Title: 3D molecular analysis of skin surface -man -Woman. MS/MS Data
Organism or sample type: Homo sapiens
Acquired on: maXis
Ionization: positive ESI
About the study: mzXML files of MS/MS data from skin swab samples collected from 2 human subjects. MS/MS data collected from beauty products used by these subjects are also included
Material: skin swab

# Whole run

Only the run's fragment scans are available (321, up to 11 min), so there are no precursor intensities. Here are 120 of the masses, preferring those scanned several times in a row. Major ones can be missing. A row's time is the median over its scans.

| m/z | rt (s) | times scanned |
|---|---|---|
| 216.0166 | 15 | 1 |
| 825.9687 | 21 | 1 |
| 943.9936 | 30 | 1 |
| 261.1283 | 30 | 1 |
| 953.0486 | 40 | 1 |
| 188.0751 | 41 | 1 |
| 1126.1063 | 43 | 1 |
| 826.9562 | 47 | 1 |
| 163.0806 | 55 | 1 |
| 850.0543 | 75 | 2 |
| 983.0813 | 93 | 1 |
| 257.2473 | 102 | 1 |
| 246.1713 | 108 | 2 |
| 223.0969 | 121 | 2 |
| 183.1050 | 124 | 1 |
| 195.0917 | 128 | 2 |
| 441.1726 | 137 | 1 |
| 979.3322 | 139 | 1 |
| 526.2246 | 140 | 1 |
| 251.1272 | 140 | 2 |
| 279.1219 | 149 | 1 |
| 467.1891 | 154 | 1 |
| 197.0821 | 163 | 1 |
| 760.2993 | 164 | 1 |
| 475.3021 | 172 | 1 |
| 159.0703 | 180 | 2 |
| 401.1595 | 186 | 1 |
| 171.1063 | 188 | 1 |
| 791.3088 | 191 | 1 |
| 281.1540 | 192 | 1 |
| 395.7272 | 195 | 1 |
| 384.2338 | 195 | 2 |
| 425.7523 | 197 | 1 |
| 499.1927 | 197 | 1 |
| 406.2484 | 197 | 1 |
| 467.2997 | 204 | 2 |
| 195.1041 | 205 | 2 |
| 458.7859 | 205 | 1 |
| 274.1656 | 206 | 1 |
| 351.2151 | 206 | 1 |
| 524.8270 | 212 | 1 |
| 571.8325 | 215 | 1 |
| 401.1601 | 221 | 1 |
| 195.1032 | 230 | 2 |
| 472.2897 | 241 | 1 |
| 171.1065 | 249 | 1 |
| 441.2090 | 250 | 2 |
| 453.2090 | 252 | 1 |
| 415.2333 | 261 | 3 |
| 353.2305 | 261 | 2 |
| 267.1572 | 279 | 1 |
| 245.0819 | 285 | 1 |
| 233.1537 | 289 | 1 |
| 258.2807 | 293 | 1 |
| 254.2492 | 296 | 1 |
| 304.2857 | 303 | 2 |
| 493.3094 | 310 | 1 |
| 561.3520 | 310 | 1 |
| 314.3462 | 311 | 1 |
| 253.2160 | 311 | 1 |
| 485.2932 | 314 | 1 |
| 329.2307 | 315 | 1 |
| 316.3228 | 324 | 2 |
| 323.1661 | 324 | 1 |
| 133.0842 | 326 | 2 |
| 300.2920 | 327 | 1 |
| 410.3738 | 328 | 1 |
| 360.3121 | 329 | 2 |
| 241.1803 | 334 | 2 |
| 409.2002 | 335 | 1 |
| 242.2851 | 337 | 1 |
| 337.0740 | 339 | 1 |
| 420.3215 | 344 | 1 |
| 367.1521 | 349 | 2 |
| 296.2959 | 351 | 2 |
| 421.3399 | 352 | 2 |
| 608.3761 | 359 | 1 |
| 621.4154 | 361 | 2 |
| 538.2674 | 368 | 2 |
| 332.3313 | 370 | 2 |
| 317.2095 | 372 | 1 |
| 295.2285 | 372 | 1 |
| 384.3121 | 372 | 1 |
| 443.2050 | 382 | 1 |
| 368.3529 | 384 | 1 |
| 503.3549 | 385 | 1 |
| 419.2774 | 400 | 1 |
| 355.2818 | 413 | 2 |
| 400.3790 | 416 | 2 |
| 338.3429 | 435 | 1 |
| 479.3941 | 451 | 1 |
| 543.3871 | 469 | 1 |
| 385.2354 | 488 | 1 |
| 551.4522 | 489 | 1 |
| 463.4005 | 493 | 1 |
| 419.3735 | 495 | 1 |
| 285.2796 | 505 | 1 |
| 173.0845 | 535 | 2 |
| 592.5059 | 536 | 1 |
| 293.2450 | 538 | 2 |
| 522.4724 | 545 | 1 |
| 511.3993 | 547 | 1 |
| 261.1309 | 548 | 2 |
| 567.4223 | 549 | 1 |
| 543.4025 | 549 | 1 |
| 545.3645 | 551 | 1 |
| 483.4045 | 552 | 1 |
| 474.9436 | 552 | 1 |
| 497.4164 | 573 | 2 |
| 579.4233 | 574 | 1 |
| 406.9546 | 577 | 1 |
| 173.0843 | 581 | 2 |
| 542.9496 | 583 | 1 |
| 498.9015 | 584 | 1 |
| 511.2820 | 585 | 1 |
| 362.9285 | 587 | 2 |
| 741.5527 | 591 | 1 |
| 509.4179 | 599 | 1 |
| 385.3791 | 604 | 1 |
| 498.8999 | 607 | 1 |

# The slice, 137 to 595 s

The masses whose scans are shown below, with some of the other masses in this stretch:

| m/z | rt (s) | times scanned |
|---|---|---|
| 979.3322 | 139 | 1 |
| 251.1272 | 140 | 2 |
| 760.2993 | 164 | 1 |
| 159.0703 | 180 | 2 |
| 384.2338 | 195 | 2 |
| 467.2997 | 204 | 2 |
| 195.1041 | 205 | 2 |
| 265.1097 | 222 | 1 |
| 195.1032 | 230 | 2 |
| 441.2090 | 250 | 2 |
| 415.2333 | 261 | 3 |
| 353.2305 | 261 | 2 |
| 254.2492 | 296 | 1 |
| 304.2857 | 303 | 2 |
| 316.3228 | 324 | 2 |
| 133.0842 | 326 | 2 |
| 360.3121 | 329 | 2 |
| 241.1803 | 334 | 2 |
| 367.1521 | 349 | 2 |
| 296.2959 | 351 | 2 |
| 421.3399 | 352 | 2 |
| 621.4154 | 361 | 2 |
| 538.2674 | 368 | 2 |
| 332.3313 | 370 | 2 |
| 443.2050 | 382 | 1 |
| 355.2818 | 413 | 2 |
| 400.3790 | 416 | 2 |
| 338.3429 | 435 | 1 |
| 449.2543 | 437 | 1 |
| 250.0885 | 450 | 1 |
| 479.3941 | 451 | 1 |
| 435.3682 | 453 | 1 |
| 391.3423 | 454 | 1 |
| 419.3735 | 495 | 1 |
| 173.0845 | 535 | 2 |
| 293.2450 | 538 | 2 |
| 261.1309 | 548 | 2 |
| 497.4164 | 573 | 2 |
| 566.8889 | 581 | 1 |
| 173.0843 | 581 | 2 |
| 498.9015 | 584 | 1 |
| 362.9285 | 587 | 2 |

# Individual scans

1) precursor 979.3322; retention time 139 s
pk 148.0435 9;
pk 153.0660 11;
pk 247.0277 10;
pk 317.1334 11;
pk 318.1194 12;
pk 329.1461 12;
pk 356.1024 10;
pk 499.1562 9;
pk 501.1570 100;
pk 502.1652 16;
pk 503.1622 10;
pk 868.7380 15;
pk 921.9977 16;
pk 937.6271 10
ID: Ion C40H60NaO26+, likely [2M+Na]+ of C20H30O13; structure open. Another ion of the same compound would help confirm this.
Peak assignments:
329.1461 C12H25O10+

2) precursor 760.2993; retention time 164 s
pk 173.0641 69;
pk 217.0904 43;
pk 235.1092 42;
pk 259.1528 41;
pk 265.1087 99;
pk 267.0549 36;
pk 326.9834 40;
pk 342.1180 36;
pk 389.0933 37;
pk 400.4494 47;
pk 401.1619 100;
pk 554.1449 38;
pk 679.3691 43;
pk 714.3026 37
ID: Ion formula probably C34H50NO18+.
Peak assignments:
714.3026 C33H48NO16+ loss of CH2O2
554.1449 C24H28NO14+
342.1180 C15H20NO8+
326.9834 C8H7O14+
265.1087 C14H17O5+
259.1528 C13H23O5+

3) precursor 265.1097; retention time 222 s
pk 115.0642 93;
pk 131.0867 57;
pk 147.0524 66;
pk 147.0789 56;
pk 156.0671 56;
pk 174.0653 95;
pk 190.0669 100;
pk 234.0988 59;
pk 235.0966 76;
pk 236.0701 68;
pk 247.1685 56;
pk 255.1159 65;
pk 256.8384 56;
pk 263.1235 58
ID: Ion formula probably C14H17O5+. This scan alone may not settle the call. Some main peaks are unassigned, so the spectrum may be mixed.

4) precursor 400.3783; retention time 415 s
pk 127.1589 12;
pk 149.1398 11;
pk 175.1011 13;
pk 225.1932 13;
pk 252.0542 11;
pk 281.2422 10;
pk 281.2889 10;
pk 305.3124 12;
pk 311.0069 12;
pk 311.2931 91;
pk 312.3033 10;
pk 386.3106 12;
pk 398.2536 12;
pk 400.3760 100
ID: Ion formula probably C24H50NO3+.

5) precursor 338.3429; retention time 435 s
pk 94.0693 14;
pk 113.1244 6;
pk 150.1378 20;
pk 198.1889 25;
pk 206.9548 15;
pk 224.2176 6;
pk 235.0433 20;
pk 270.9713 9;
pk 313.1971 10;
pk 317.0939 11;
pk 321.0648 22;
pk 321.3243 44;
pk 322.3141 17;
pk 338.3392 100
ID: Ion formula probably C22H44NO+. This scan alone may not settle the call. Some main peaks are unassigned, so the spectrum may be mixed.

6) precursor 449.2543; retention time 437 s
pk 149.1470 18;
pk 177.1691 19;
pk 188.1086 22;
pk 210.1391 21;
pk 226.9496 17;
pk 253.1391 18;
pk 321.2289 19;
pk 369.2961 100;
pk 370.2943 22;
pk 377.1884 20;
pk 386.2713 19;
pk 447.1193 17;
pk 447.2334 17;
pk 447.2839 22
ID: The ion is C20H42NaO7S+. This scan alone may not settle the call.

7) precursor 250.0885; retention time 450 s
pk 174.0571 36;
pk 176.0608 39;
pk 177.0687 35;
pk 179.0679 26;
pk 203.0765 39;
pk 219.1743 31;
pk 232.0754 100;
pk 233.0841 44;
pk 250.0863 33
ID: Ion formula probably C16H12NO2+.
Peak assignments:
250.0863 C16H12NO2+ precursor
232.0754 C16H10NO+ loss of H2O
177.0687 C14H9+ loss of C2H3NO2
Possible structures for C16H11NO2 [M+H]+ (probability):
2-Cyano-3,3-diphenylacrylic acid, N#CC(C(=O)O)=C(c1ccccc1)c1ccccc1 (0.20)
not listed (0.80)

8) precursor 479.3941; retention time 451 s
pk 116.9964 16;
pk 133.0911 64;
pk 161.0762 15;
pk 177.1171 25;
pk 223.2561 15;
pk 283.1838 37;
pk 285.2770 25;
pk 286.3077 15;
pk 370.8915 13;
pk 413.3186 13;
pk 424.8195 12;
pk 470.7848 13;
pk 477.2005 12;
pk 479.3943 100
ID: Ion formula probably C26H55O7+. Some main peaks are unassigned, so the spectrum may be mixed.

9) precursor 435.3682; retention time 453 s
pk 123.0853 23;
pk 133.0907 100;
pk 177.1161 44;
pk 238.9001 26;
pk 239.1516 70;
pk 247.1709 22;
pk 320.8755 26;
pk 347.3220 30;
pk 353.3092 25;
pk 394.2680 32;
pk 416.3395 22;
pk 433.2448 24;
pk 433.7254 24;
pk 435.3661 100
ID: Ion formula probably C24H51O6+. Some main peaks are unassigned, so the spectrum may be mixed.

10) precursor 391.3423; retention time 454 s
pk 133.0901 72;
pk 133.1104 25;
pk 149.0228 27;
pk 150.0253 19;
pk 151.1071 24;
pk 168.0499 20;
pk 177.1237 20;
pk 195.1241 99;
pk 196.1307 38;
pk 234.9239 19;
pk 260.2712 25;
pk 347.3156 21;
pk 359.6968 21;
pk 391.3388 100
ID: Ion C22H47O5+, likely [M+H]+ of C22H46O5; structure open. Some main peaks are unassigned, so the spectrum may be mixed.

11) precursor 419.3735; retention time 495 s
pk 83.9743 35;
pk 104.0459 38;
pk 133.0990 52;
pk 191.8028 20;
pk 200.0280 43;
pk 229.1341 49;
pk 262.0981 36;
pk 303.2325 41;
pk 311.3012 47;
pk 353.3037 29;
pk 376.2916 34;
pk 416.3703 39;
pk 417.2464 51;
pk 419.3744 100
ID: Ion formula probably C24H51O5+. This scan alone may not settle the call. Some main peaks are unassigned, so the spectrum may be mixed.

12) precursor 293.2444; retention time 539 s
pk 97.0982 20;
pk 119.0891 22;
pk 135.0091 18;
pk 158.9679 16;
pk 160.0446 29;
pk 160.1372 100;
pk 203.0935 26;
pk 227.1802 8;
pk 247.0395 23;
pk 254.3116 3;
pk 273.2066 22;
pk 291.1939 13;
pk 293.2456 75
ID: Ion formula probably C14H33N2O4+. Some main peaks are unassigned, so the spectrum may be mixed.

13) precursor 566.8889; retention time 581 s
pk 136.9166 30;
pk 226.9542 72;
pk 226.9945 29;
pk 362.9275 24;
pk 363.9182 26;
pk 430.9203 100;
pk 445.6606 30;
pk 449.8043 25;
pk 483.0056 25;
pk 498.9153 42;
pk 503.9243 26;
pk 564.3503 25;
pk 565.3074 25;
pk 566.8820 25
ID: Likely salt cluster ion. This scan alone may not settle the call.

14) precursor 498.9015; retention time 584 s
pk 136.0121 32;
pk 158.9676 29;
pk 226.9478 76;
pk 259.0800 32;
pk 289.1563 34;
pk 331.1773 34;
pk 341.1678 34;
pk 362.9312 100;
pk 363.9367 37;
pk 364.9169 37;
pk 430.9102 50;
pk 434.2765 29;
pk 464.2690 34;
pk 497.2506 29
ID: Likely salt cluster ion. This scan alone may not settle the call.

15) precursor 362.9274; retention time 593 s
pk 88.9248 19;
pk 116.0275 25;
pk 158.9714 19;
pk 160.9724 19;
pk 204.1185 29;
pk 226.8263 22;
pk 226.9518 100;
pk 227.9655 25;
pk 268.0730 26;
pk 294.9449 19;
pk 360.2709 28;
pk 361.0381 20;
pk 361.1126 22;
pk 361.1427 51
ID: Likely salt cluster ion. This scan alone may not settle the call.

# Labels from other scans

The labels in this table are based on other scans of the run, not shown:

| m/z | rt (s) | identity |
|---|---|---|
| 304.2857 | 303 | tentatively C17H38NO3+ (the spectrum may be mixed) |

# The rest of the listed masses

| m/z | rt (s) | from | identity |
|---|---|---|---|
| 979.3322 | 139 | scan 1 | probably C20H30O13 [2M+Na]+ |
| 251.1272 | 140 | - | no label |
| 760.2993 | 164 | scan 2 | tentatively C34H50NO18+ |
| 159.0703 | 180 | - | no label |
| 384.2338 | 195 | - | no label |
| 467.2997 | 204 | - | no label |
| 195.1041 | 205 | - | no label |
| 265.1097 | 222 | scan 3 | tentatively C14H17O5+ (the spectrum may be mixed) |
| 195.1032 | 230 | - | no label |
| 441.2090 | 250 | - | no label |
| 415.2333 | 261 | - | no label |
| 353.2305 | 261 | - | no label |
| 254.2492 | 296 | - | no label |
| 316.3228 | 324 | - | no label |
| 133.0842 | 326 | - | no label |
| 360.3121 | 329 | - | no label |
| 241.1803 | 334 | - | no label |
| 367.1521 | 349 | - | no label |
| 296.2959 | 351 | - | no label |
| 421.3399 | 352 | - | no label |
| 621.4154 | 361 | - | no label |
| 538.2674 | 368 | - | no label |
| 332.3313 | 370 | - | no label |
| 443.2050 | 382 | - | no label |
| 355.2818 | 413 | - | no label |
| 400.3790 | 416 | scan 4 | tentatively C24H50NO3+ |
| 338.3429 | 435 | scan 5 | tentatively C22H44NO+ (the spectrum may be mixed) |
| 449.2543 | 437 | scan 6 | probably C20H42NaO7S+ |
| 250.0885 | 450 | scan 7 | tentatively C16H12NO2+ |
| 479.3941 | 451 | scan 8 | tentatively C26H55O7+ (the spectrum may be mixed) |
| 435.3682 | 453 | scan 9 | tentatively C24H51O6+ (the spectrum may be mixed) |
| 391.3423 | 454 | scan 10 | probably C22H46O5 [M+H]+ (the spectrum may be mixed) |
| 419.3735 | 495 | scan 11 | tentatively C24H51O5+ (the spectrum may be mixed) |
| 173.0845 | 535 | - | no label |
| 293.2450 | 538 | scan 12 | tentatively C14H33N2O4+ (the spectrum may be mixed) |
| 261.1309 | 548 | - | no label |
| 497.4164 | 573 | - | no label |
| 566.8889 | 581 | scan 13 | probably a salt cluster ion |
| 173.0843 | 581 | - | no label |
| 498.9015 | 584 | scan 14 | probably a salt cluster ion |
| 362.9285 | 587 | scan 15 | probably a salt cluster ion |